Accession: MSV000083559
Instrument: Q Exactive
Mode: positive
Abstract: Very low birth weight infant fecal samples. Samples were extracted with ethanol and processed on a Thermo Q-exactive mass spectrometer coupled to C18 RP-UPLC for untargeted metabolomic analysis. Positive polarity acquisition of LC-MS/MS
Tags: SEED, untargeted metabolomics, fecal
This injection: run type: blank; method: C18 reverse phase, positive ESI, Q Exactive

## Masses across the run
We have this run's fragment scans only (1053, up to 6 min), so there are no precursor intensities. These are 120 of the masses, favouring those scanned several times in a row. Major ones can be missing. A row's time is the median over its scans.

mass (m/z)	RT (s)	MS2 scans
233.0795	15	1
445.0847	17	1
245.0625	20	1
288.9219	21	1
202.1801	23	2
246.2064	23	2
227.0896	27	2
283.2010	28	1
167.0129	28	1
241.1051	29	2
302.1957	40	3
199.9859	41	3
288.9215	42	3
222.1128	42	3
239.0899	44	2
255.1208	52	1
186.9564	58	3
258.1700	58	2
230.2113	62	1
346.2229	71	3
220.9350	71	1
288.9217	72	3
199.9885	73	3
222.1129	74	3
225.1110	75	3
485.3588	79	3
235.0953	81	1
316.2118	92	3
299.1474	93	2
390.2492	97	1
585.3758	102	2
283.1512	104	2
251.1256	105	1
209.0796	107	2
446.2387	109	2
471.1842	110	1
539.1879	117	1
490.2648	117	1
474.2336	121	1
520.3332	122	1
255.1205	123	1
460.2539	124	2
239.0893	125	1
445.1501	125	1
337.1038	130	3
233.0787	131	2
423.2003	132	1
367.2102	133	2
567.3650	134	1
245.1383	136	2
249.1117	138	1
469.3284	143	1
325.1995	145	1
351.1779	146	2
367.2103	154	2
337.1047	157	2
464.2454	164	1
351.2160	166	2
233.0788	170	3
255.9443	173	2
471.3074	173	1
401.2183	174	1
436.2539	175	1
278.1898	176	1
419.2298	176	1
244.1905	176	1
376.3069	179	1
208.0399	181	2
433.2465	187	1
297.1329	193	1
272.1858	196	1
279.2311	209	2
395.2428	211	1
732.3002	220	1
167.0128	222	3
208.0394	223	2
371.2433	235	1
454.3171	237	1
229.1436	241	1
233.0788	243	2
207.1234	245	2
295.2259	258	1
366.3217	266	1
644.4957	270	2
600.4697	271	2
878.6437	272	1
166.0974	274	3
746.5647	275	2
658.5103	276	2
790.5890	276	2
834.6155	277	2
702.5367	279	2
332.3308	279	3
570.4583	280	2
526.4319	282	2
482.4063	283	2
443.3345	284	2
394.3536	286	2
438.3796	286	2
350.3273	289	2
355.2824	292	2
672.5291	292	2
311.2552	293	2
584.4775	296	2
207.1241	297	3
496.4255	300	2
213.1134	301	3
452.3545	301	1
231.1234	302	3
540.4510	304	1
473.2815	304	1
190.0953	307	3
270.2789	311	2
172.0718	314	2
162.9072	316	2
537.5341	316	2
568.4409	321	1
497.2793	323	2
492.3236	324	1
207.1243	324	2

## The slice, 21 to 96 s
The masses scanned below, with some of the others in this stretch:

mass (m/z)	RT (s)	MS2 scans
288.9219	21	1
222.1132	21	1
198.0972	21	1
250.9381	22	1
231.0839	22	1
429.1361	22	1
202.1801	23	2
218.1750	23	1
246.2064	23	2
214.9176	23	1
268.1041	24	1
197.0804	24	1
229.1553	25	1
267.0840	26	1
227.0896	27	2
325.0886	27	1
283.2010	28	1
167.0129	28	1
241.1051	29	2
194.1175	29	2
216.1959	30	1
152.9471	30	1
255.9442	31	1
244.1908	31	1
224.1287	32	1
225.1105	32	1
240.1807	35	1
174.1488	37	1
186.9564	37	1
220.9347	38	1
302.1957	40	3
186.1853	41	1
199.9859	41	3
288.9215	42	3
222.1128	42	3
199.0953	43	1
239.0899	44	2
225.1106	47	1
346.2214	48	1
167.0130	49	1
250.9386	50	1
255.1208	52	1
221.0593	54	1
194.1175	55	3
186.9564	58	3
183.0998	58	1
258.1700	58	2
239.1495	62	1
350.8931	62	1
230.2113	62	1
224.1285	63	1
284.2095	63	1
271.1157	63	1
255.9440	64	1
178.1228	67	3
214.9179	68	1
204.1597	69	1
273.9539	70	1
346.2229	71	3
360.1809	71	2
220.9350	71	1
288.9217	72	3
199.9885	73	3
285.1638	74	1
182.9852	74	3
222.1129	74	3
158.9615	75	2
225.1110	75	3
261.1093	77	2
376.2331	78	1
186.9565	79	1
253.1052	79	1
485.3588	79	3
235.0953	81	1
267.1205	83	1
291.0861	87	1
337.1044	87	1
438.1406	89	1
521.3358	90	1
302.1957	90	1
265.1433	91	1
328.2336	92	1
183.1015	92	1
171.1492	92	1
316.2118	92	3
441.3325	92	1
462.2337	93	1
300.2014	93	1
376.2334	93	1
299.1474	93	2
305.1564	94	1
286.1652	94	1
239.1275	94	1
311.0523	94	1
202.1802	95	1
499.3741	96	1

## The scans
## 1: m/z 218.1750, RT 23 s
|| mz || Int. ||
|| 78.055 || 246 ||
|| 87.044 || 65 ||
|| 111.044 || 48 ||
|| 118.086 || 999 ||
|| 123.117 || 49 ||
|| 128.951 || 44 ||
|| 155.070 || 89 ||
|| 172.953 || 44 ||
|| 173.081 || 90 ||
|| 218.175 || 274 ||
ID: C11H24NO3+; most likely C11H23NO3 as [M+H]+. No structure assigned. Estimated probability 0.98.
Chance of each structure for C11H23NO3 [M+H]+:
  CC1(C)CC(O)CC(C)(C)N1CC(O)O (in silico), p=0.15
  1-(2-hydroxyethoxy)-2,2,6,6-tetramethylpiperidin-4-ol, CC1(C)CC(O)CC(C)(C)N1OCCO, p=0.04
  1-(2-hydroperoxyethyl)-2,2,6,6-tetramethylpiperidin-4-ol, CC1(C)CC(O)CC(C)(C)N1CCOO, p=0.03
  none of these, p=0.78
Assigned peaks:
  78.055 C2H8NO2+
  87.044 C4H7O2+
  111.044 C6H7O2+
  118.086 C5H12NO2+
  123.117 C9H15+
  218.175 C11H24NO3+ (precursor)

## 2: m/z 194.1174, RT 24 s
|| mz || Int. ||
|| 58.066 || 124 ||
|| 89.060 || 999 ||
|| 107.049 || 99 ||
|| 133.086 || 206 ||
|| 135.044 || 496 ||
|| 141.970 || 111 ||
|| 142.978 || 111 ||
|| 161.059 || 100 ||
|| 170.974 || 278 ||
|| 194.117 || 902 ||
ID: Ion formula C11H16NO2+; adduct and structure open. Estimated probability 0.93.
Assigned peaks:
  58.066 C3H8N+
  107.049 C7H7O+
  135.044 C8H7O2+
  194.117 C11H16NO2+ (precursor)

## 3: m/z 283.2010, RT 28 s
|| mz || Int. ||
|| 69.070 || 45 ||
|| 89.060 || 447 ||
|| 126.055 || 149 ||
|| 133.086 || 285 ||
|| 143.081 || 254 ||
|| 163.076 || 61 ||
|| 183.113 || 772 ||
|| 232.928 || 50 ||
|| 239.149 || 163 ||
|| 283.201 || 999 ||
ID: C15H27N2O3+; most likely C15H26N2O3 as [M+H]+. No structure assigned. Estimated probability 0.92.
Chance of each structure for C15H26N2O3 [M+H]+:
  CC1(C)CC(O)CC(C)(C)N1CCN1C(=O)CCC1=O (in silico), p=0.14
  none of these, p=0.86
Assigned peaks:
  69.070 C5H9+
  126.055 C6H8NO2+
  143.081 C6H11N2O2+
  183.113 C9H15N2O2+
  283.201 C15H27N2O3+ (precursor)

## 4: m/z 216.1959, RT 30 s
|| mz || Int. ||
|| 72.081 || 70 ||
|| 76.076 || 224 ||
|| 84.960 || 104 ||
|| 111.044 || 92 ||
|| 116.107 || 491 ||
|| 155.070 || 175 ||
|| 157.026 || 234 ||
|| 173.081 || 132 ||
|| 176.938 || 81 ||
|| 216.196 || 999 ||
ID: C12H26NO2+; most likely C12H25NO2 as [M+H]+. No structure assigned. Estimated probability 0.92.
Chance of each structure for C12H25NO2 [M+H]+:
  1-(2-hydroxypropyl)-2,2,6,6-tetramethylpiperidin-4-ol, CC(O)CN1C(C)(C)CC(O)CC1(C)C, p=0.14
  1-(3-hydroxypropyl)-2,2,6,6-tetramethylpiperidin-4-ol, CC1(C)CC(O)CC(C)(C)N1CCCO (in silico), p=0.13
  1-(2-methoxyethyl)-2,2,6,6-tetramethylpiperidin-4-ol, COCCN1C(C)(C)CC(O)CC1(C)C, p=0.06
  none of these, p=0.67
Assigned peaks:
  72.081 C4H10N+
  76.076 C3H10NO+
  116.107 C6H14NO+
  216.196 C12H26NO2+ (precursor)

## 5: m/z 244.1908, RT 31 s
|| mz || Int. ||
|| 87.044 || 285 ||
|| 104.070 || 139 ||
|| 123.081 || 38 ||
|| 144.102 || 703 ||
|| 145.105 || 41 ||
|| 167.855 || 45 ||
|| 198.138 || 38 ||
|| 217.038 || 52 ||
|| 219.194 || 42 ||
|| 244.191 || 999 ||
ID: C13H26NO3+; most likely C13H25NO3 as [M+H]+. No structure assigned. Estimated probability 0.96.
Chance of each structure for C13H25NO3 [M+H]+:
  CC(=O)OCCN1C(C)(C)CC(O)CC1(C)C (in silico), p=0.13
  CC1(C)CC(O)CC(C)(C)N1CCCC(=O)O, p=0.06
  none of these, p=0.81
Assigned peaks:
  87.044 C4H7O2+
  104.070 C4H10NO2+
  123.081 C8H11O+
  144.102 C7H14NO2+
  244.191 C13H26NO3+ (precursor)

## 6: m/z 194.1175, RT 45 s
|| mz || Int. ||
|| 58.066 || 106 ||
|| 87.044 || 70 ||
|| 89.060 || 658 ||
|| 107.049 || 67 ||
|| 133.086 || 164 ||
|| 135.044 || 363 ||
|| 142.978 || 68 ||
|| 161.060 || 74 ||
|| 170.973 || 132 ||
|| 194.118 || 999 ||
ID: Ion formula C11H16NO2+; adduct and structure open. Estimated probability 0.93.
Chance of each structure for C11H16NO2 [M]+:
  (4-carboxyphenyl)methyl-trimethylazanium, C[N+](C)(C)Cc1ccc(C(=O)O)cc1, p=0.10
  none of these, p=0.90
Assigned peaks:
  58.066 C3H8N+
  87.044 C4H7O2+
  107.049 C7H7O+
  135.044 C8H7O2+
  194.118 C11H16NO2+ (precursor)

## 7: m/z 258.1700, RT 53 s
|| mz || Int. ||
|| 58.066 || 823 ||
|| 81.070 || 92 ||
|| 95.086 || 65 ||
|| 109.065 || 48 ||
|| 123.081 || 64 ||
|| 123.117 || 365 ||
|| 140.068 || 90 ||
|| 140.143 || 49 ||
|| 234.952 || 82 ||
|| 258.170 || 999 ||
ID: C13H24NO4+; most likely C13H23NO4 as [M+H]+. No structure assigned. Estimated probability 0.96.
Chance of each structure for C13H23NO4 [M+H]+:
  4-oxo-4-(2,2,6,6-tetramethylpiperidin-4-yl)oxybutanoic acid, CC1(C)CC(OC(=O)CCC(=O)O)CC(C)(C)N1, p=0.39
  COC(=O)CC(=O)OC1CC(C)(C)NC(C)(C)C1, p=0.07
  none of these, p=0.54
Assigned peaks:
  58.066 C3H8N+
  81.070 C6H9+
  95.086 C7H11+
  109.065 C7H9O+
  123.081 C8H11O+
  123.117 C9H15+
  140.143 C9H18N+
  258.170 C13H24NO4+ (precursor)

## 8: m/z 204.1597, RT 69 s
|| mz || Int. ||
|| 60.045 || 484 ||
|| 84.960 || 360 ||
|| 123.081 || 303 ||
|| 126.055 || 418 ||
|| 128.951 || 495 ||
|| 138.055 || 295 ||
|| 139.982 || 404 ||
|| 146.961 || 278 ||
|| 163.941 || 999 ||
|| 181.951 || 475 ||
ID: Best ion formula, uncertain: C10H22NO3+. Some main peaks are unassigned, so the spectrum may be mixed.

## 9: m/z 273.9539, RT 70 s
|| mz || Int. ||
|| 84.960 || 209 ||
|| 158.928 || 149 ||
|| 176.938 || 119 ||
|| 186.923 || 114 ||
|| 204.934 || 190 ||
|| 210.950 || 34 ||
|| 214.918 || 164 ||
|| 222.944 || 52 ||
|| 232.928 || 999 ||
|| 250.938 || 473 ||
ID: Likely inorganic or metal-containing ion. Estimated probability 0.80.

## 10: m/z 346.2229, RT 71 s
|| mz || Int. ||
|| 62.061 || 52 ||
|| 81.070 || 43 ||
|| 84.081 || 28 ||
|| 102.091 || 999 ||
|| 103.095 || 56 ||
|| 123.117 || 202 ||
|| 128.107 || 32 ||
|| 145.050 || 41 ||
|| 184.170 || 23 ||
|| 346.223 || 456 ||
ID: C17H32NO6+; most likely C17H31NO6 as [M+H]+. No structure assigned. Estimated probability 0.99.
Chance of each structure for C17H31NO6 [M+H]+:
  CC1(C)CC(OC(=O)CCC(=O)OCCO)CC(C)(C)N1CCO (in silico), p=0.16
  CC1(C)CC(OCCOC(=O)CCC(=O)O)CC(C)(C)N1CCO (in silico), p=0.05
  none of these, p=0.79
Assigned peaks:
  62.061 C2H8NO+
  81.070 C6H9+
  102.091 C5H12NO+
  123.117 C9H15+
  145.050 C6H9O4+
  346.223 C17H32NO6+ (precursor)

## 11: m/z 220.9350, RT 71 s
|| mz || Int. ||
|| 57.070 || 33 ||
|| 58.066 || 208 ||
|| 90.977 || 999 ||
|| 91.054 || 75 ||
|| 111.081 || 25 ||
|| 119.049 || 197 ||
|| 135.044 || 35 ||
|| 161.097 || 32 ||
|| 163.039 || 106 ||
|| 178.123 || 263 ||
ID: Likely inorganic or metal-containing ion. This scan alone may not settle the call. Estimated probability 0.78.

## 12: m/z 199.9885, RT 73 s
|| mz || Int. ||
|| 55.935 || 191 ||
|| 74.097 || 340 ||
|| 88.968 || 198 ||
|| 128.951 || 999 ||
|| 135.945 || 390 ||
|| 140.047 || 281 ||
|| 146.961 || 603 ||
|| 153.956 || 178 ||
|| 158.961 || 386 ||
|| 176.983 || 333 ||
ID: Likely inorganic or metal-containing ion. Estimated probability 0.80.

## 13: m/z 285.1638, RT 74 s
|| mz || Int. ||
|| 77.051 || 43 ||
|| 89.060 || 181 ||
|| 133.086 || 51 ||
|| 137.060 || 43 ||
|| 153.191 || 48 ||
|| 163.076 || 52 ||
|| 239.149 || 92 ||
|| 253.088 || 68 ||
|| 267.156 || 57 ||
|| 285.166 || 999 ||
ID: Fragments with one fitting formula: 137.060 C8H9O2+, 89.060 C4H9O2+. Formula: undetermined. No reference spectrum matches.

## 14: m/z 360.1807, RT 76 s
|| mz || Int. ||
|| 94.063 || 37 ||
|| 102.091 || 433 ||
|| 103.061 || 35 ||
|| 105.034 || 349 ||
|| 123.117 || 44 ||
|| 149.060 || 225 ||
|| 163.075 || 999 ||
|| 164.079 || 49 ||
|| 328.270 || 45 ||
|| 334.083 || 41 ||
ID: Best ion formula, uncertain: C20H26NO5+. Estimated probability 0.62.
Assigned peaks:
  105.034 C7H5O+
  123.117 C9H15+
  149.060 C9H9O2+
  163.075 C10H11O2+

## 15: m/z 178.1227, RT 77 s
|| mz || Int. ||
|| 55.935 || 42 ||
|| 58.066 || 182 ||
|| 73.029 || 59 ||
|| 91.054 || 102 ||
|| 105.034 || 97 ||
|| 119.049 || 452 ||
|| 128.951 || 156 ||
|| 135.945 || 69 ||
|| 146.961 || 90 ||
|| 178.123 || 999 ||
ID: [M]+ of C11H16NO, probably trimethyl(phenacyl)azanium, C[N+](C)(C)CC(=O)c1ccccc1. Estimated probability 0.76.
Chance of each structure for C11H16NO [M]+:
  trimethyl(phenacyl)azanium, C[N+](C)(C)CC(=O)c1ccccc1, p=0.76
  none of these, p=0.24
Assigned peaks:
  58.066 C3H8N+ dimethyliminium
  91.054 C7H7+
  105.034 C7H5O+ benzoyl
  119.049 C8H7O+ (*CC(=O)c1ccccc1)
  178.123 C11H16NO+ (precursor)

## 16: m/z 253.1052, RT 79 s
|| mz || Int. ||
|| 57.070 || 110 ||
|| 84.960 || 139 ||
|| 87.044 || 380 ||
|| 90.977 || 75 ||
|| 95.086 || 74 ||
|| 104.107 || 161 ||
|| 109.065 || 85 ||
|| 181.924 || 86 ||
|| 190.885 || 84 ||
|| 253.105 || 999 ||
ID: Fragments with one fitting formula: 109.065 C7H9O+, 104.107 C5H14NO+, 95.086 C7H11+, 87.044 C4H7O2+, 57.070 C4H9+. Formula: undetermined. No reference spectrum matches.

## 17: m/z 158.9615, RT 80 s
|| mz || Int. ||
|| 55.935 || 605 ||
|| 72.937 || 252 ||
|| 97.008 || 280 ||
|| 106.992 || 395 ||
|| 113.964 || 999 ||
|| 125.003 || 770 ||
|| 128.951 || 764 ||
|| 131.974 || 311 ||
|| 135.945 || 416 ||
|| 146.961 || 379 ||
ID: Likely salt cluster ion. Estimated probability 0.80.

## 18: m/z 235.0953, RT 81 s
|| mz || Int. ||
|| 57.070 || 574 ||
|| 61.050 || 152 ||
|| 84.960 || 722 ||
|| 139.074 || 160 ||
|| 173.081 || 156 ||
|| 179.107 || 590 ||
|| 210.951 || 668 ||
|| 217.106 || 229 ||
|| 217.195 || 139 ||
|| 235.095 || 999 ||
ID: Fragments with one fitting formula: 57.070 C4H9+. Formula: undetermined. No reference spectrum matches.

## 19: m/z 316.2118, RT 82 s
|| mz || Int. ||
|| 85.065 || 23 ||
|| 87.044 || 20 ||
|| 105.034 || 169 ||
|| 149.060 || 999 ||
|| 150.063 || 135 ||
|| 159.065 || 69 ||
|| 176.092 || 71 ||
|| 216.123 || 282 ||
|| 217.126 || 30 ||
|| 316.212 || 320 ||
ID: [M+H]+ of C16H29NO5; a weak lead is COC(=O)CCC(=O)OCCN1C(C)(C)CC(O)CC1(C)C or something close to it. Estimated probability 0.52.
Chance of each structure for C16H29NO5 [M+H]+:
  COC(=O)CCC(=O)OCCN1C(C)(C)CC(O)CC1(C)C, p=0.41
  C=C(CC(=O)OC)OOCCN1C(C)(C)CC(O)CC1(C)C, p=0.07
  COC(=O)CCC(=O)OCCN1C(C)(C)CCC(O)C1(C)C, p=0.05
  none of these, p=0.47
Assigned peaks:
  105.034 C7H5O+
  149.060 C9H9O2+
  159.065 C7H11O4+
  176.092 C7H14NO4+
  216.123 C10H18NO4+
  316.212 C16H30NO5+ (precursor)

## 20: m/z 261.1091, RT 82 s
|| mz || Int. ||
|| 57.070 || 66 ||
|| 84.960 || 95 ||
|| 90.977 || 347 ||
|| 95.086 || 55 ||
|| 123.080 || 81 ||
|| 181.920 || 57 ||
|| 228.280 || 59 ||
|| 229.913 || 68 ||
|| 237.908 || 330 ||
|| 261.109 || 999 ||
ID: Best ion formula, uncertain: C13H18NaO4+. This ion alone may not settle the call.

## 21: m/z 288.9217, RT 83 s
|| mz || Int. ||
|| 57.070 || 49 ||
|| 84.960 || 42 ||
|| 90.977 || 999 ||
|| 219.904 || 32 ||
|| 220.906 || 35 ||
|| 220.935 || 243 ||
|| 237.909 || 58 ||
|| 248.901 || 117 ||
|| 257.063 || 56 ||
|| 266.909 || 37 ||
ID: Likely inorganic or metal-containing ion. Estimated probability 0.80.

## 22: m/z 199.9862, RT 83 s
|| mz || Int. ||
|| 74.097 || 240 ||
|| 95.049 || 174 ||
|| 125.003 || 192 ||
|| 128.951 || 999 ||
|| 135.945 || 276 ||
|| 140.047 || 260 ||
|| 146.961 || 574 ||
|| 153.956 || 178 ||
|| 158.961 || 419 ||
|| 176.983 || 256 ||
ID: Likely inorganic or metal-containing ion. Estimated probability 0.80.

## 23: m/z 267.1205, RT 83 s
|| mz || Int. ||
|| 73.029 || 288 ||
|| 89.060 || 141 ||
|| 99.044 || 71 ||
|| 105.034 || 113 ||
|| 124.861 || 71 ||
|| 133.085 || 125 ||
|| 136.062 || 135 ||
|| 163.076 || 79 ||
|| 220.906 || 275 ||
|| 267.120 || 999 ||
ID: Best ion formula, uncertain: C12H20NaO5+. This spectrum alone may not be enough to confirm it. Estimated probability 0.65.
Assigned peaks:
  73.029 C3H5O2+
  89.060 C4H9O2+
  99.044 C5H7O2+
  105.034 C7H5O+
  133.085 C6H13O3+
  163.076 C10H11O2+
  267.120 C12H20NaO5+ (precursor)

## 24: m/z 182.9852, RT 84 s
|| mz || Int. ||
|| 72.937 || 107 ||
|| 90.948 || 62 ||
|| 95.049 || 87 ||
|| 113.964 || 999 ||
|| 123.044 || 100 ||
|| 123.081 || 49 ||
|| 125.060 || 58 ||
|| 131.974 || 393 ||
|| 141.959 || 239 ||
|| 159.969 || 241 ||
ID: Likely inorganic or metal-containing ion. Estimated probability 0.80.

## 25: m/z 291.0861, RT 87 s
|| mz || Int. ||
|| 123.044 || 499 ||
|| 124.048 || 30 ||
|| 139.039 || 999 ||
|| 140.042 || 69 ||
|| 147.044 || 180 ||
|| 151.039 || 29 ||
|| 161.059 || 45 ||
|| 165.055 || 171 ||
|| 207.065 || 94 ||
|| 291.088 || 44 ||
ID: C15H14O6, seen as [M+H]+. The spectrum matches epicatechin, Oc1cc(O)c2c(c1)OC(c1ccc(O)c(O)c1)C(O)C2 (MSI level 2). The isomer 3`,4,4`,5,7-Pentahydroxyflavan (Oc1cc(O)c2c(c1)OC(c1ccc(O)c(O)c1)CC2O) fits about as well.
Assigned peaks:
  123.044 C7H7O2+
  139.039 C7H7O3+
  147.044 C9H7O2+
  151.039 C8H7O3+
  161.059 C10H9O2+
  165.055 C9H9O3+
  207.065 C11H11O4+
  291.088 C15H15O6+ (precursor)

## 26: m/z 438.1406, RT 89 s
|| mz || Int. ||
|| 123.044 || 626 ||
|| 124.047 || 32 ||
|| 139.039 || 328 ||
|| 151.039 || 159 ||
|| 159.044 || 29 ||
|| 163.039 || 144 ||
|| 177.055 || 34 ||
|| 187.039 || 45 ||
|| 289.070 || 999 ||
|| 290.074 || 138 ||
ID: C20H24NO10+; most likely C20H20O10 as [M+NH4]+. No structure assigned. Estimated probability 0.98.
Assigned peaks:
  123.044 C7H7O2+
  139.039 C7H7O3+
  151.039 C8H7O3+
  163.039 C9H7O3+
  187.039 C11H7O3+
  289.070 C15H13O6+

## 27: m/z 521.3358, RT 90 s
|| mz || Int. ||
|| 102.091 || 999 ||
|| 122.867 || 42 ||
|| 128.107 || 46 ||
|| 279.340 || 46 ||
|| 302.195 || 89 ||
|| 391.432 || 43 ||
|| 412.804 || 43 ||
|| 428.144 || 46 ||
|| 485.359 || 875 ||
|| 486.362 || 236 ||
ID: Precursor loses HCl to 485.359. Fragments with one fitting formula: 102.091 C5H12NO+. Formula: undetermined. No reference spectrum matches.

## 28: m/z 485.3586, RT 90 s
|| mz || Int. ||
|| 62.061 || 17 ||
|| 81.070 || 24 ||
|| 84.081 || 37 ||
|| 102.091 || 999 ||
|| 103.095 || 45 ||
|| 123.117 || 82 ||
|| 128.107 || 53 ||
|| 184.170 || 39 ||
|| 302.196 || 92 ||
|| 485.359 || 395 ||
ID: [M+H]+ of C26H48N2O6, probably CC1(C)CC(OC(=O)CCC(=O)OC2CC(C)(C)N(CCO)C(C)(C)C2)CC(C)(C)N1CCO. Estimated probability 0.72.
Chance of each structure for C26H48N2O6 [M+H]+:
  CC1(C)CC(OC(=O)CCC(=O)OC2CC(C)(C)N(CCO)C(C)(C)C2)CC(C)(C)N1CCO, p=0.72
  CCON1C(C)(C)CC(OC(=O)CCC(=O)OC2CC(C)(C)N(OCC)C(C)(C)C2)CC1(C)C, p=0.04
  none of these, p=0.24
Assigned peaks:
  102.091 C5H12NO+
  123.117 C9H15+
  128.107 C7H14NO+
  302.196 C15H28NO5+ (*OC(=O)CCC(=O)OC1CC(C)(C)N(CCO)C(C)(C)C1)
  485.359 C26H49N2O6+ (precursor)

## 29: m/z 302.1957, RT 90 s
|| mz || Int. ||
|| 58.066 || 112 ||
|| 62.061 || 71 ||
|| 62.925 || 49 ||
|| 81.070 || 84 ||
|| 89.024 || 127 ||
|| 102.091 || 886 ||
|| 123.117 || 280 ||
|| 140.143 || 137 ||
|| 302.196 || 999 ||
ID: [M+H]+ of C15H27NO5; best candidate, uncertain: CC1(C)CC(OC(=O)CCC(=O)O)CC(C)(C)N1CCO. Estimated probability 0.69.
Chance of each structure for C15H27NO5 [M+H]+:
  CC1(C)CC(OC(=O)CCC(=O)O)CC(C)(C)N1CCO, p=0.69
  none of these, p=0.31
Assigned peaks:
  58.066 C3H8N+
  62.061 C2H8NO+
  81.070 C6H9+
  89.024 C3H5O3+
  102.091 C5H12NO+
  123.117 C9H15+
  140.143 C9H18N+
  302.196 C15H28NO5+ (precursor)

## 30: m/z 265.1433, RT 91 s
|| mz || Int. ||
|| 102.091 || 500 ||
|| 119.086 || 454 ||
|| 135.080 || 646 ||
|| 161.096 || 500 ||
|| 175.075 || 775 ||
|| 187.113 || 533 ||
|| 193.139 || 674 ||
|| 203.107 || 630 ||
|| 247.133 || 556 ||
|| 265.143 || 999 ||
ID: C15H21O4+; most likely C15H20O4 as [M+H]+. No structure assigned. Estimated probability 0.81.
Assigned peaks:
  119.086 C9H11+
  135.080 C9H11O+
  161.096 C11H13O+
  175.075 C11H11O2+
  187.113 C13H15O+
  203.107 C13H15O2+
  247.133 C15H19O3+
  265.143 C15H21O4+ (precursor)

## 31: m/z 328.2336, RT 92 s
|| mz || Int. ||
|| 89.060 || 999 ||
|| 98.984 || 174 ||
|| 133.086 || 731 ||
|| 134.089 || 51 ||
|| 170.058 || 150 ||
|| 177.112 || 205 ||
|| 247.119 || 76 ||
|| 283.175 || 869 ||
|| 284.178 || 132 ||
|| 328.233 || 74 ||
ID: [M+NH4]+ of C14H30O7; best candidate, uncertain: CCOCCOCCOCCOCCOCCOCCO. Estimated probability 0.61.
Chance of each structure for C14H30O7 [M+NH4]+:
  CCOCCOCCOCCOCCOCCOCCO, p=0.61
  none of these, p=0.39
Assigned peaks:
  89.060 C4H9O2+
  133.086 C6H13O3+
  177.112 C8H17O4+
  283.175 C12H27O7+
  328.233 C14H34NO7+ (precursor)

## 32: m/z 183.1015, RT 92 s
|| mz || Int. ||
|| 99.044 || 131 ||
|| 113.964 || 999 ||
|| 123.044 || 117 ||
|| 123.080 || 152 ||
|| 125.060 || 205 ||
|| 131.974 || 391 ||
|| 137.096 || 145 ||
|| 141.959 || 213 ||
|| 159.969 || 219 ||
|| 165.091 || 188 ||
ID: C10H15O3+; most likely C10H14O3 as [M+H]+. No structure assigned. Some main peaks are unassigned, so the spectrum may be mixed.

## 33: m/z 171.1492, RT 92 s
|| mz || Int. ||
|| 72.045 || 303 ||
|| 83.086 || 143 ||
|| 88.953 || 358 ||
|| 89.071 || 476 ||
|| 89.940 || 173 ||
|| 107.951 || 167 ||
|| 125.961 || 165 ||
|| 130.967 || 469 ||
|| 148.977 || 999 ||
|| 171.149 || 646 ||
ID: C9H19N2O+; most likely C9H18N2O as [M+H]+. No structure assigned. Some main peaks are unassigned, so the spectrum may be mixed.

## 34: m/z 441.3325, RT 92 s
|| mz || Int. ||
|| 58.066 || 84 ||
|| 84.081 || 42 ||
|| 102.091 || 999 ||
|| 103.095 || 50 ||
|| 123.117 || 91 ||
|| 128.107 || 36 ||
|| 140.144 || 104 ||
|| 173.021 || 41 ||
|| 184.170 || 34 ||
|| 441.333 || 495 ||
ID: C24H45N2O5+; most likely C24H44N2O5 as [M+H]+. No structure assigned. Estimated probability 0.90. Class: Piperidines.
Chance of each structure for C24H44N2O5 [M+H]+:
  CC1(C)CC(OC(=O)CCC(=O)OC2CC(C)(C)N(CCO)C(C)(C)C2)CC(C)(C)N1 (in silico), p=0.16
  none of these, p=0.84
Assigned peaks:
  58.066 C3H8N+
  84.081 C5H10N+
  102.091 C5H12NO+
  123.117 C9H15+
  140.144 C9H18N+
  441.333 C24H45N2O5+ (precursor)

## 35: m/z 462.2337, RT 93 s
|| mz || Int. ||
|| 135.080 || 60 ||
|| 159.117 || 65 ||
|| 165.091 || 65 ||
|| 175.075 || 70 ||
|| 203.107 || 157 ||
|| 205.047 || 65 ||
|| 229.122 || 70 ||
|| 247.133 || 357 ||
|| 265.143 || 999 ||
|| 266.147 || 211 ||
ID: C21H36NO10+; most likely C21H32O10 as [M+NH4]+. No structure assigned. Estimated probability 0.97. Class: Prenol lipids.
Chance of each structure for C21H32O10 [M+NH4]+:
  dihydrophaseic acid 4-O-glucoside, CC(C=CC1(O)C2(C)COC1(C)CC(OC1OC(CO)C(O)C(O)C1O)C2)=CC(=O)O, p=0.27
  CC1C2(OC3OC(CO)C(O)C(O)C3O)CC34CC(=O)OC3(CC(O)C4C)C1(C)CO2, p=0.05
  none of these, p=0.68
Assigned peaks:
  135.080 C9H11O+
  159.117 C12H15+
  165.091 C10H13O2+
  175.075 C11H11O2+
  203.107 C13H15O2+
  229.122 C15H17O2+
  247.133 C15H19O3+
  265.143 C15H21O4+

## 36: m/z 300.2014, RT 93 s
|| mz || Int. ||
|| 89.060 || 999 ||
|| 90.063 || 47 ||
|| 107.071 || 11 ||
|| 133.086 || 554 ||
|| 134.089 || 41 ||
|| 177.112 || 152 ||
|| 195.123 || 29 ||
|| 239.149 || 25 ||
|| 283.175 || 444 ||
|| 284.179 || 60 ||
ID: [M+NH4]+ of C12H26O7, probably Hexaethylene glycol, OCCOCCOCCOCCOCCOCCO. Estimated probability 0.80. Class: Organooxygen compounds.
Chance of each structure for C12H26O7 [M+NH4]+:
  Hexaethylene glycol, OCCOCCOCCOCCOCCOCCO, p=0.80
  none of these, p=0.20
Assigned peaks:
  89.060 C4H9O2+ (*CCOCCO)
  133.086 C6H13O3+ (*CCOCCOCCO)
  283.175 C12H27O7+

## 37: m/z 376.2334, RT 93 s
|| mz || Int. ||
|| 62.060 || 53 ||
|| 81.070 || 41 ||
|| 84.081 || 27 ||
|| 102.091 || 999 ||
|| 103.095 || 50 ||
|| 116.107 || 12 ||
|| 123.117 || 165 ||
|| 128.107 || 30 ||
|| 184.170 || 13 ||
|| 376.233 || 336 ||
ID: Best ion formula, uncertain: C18H34NO7+. Estimated probability 0.58.
Assigned peaks:
  62.060 C2H8NO+
  81.070 C6H9+
  102.091 C5H12NO+
  123.117 C9H15+
  376.233 C18H34NO7+ (precursor)

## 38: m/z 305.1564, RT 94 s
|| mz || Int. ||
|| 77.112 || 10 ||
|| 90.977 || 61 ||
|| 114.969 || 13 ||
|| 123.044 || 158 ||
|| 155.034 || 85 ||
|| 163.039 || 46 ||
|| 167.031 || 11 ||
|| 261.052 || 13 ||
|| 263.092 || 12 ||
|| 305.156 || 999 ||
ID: Appears at about the same time as scan 36, and together they fit one molecule, C12H26O7, as [M+NH4]+ there and [M+Na]+ here. The ion is then C12H26NaO7+.

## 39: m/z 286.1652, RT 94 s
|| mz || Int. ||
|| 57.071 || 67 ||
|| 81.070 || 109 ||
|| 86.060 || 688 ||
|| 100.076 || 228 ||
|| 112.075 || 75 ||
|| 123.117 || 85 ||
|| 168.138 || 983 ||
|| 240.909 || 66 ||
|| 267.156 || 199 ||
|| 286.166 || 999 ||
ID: Ranked ion formulas (unconfirmed): C14H24NO5+, score 0.81. Under C14H24NO5+: peaks explained: 168.138 C10H18NO+, 123.117 C9H15+, 112.075 C6H10NO+, 100.076 C5H10NO+, 86.060 C4H8NO+, 81.070 C6H9+, 57.071 C4H9+. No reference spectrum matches.

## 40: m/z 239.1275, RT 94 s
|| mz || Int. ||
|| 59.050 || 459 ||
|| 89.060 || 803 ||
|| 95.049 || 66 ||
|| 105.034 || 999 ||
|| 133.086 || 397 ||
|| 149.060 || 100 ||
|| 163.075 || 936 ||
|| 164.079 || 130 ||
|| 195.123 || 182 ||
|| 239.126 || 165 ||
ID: C13H19O4+; most likely C13H18O4 as [M+H]+. No structure assigned. Estimated probability 0.93.
Chance of each structure for C13H18O4 [M+H]+:
  2-[2-(2-methoxyethoxy)ethoxy]-1-phenylethanone, COCCOCCOCC(=O)c1ccccc1, p=0.14
  1-(2-hydroxypropoxy)propan-2-yl benzoate, CC(O)COCC(C)OC(=O)c1ccccc1, p=0.09
  none of these, p=0.77
Assigned peaks:
  59.050 C3H7O+
  89.060 C4H9O2+
  95.049 C6H7O+
  105.034 C7H5O+
  133.086 C6H13O3+
  149.060 C9H9O2+
  163.075 C10H11O2+
  239.126 C13H19O4+ (precursor)

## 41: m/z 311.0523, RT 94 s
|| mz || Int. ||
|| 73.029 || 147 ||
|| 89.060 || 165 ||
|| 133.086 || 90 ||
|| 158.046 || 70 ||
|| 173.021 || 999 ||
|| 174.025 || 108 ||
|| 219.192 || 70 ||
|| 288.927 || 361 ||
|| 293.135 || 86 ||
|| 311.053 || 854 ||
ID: Fragments with one fitting formula: 89.060 C4H9O2+, 73.029 C3H5O2+. Formula: undetermined. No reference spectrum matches.

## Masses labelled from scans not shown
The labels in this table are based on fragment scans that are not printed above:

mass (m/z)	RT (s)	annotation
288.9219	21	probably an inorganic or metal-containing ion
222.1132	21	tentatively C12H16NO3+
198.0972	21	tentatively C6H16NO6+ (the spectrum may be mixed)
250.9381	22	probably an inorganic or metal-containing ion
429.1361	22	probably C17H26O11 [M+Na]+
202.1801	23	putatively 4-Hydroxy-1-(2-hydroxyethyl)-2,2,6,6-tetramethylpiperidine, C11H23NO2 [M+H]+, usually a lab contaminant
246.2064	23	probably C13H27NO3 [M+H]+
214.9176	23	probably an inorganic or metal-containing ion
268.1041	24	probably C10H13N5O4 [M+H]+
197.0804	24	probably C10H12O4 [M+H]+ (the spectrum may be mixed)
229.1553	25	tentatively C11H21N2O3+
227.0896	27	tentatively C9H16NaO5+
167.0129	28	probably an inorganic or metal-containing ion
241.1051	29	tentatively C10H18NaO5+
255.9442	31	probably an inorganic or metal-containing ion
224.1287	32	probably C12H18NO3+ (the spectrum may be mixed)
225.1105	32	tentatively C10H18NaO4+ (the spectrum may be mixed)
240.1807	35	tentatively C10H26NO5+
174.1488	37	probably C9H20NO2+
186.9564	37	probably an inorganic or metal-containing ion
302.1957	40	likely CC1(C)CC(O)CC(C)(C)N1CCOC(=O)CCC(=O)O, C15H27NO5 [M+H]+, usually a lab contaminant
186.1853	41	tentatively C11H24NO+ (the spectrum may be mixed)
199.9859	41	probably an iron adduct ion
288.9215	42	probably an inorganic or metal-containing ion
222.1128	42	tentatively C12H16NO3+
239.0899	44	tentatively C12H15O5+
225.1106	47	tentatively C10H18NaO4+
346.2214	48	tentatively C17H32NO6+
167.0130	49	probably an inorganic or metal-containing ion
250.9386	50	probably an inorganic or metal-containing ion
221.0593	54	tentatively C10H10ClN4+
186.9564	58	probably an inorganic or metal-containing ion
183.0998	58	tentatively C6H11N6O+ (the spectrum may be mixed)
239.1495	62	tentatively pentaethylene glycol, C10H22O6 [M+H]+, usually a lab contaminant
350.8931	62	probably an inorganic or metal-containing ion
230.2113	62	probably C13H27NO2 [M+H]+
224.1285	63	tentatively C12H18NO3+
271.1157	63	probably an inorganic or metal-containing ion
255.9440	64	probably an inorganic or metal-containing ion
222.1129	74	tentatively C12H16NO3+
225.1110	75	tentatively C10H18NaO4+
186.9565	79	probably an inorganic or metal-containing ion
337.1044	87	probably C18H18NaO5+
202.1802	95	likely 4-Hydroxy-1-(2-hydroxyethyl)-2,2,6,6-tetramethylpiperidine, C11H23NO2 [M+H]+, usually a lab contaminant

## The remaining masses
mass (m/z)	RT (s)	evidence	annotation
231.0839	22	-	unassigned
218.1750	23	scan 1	probably C11H23NO3 [M+H]+
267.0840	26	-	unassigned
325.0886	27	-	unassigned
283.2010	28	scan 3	probably C15H26N2O3 [M+H]+
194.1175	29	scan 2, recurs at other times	C11H16NO2+ (perhaps background, or a peak's tail)
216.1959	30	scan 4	probably C12H25NO2 [M+H]+
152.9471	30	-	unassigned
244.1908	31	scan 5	probably C13H25NO3 [M+H]+
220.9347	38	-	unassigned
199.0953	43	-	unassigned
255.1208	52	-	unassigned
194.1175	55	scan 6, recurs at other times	C11H16NO2+ (perhaps background, or a peak's tail)
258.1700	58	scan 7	probably C13H23NO4 [M+H]+
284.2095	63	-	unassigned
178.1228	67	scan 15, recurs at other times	likely trimethyl(phenacyl)azanium, C11H16NO [M]+ (perhaps background, or a peak's tail)
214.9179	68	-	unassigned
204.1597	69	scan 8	tentatively C10H22NO3+ (the spectrum may be mixed)
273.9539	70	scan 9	probably an inorganic or metal-containing ion
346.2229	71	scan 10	probably C17H31NO6 [M+H]+
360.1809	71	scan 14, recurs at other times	tentatively C20H26NO5+ (perhaps background, or a peak's tail)
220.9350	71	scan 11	probably an inorganic or metal-containing ion
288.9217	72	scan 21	probably an inorganic or metal-containing ion
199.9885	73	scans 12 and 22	probably an inorganic or metal-containing ion
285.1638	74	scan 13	unassigned
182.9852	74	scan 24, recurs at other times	probably an inorganic or metal-containing ion (perhaps background, or a peak's tail)
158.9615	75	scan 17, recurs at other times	probably a salt cluster ion (perhaps background, or a peak's tail)
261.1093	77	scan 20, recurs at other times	tentatively C13H18NaO4+ (perhaps background, or a peak's tail)
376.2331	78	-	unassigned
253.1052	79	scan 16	unassigned
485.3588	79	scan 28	likely CC1(C)CC(OC(=O)CCC(=O)OC2CC(C)(C)N(CCO)C(C)(C)C2)CC(C)(C)N1CCO, C26H48N2O6 [M+H]+, usually a lab contaminant
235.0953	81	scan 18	unassigned
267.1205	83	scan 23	tentatively C12H20NaO5+
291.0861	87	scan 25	putatively epicatechin or an isomer, C15H14O6 [M+H]+
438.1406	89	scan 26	probably C20H20O10 [M+NH4]+
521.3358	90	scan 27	unassigned
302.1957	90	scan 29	tentatively CC1(C)CC(OC(=O)CCC(=O)O)CC(C)(C)N1CCO, C15H27NO5 [M+H]+, usually a lab contaminant
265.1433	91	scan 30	probably C15H20O4 [M+H]+
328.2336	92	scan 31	tentatively CCOCCOCCOCCOCCOCCOCCO, C14H30O7 [M+NH4]+, usually a lab contaminant
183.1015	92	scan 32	probably C10H14O3 [M+H]+ (the spectrum may be mixed)
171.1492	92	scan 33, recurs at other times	probably C9H18N2O [M+H]+ (the spectrum may be mixed) (perhaps background, or a peak's tail)
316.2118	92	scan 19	tentatively COC(=O)CCC(=O)OCCN1C(C)(C)CC(O)CC1(C)C or an isomer, C16H29NO5 [M+H]+, usually a lab contaminant
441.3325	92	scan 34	probably C24H44N2O5 [M+H]+
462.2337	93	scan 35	probably C21H32O10 [M+NH4]+
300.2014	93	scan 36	likely Hexaethylene glycol, C12H26O7 [M+NH4]+, usually a lab contaminant
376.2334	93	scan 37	tentatively C18H34NO7+
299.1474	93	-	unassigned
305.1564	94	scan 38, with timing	probably [M+Na]+ of the molecule that gives 300.2014 (likely Hexaethylene glycol), usually a lab contaminant
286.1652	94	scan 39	unassigned
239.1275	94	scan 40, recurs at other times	probably C13H18O4 [M+H]+ (perhaps background, or a peak's tail)
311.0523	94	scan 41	unassigned
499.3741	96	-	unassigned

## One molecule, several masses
- At 93 s, 2 masses probably come from one molecule, likely Hexaethylene glycol (C12H26O7), usually a lab contaminant: 300.2014 [M+NH4]+ and 305.1564 [M+Na]+.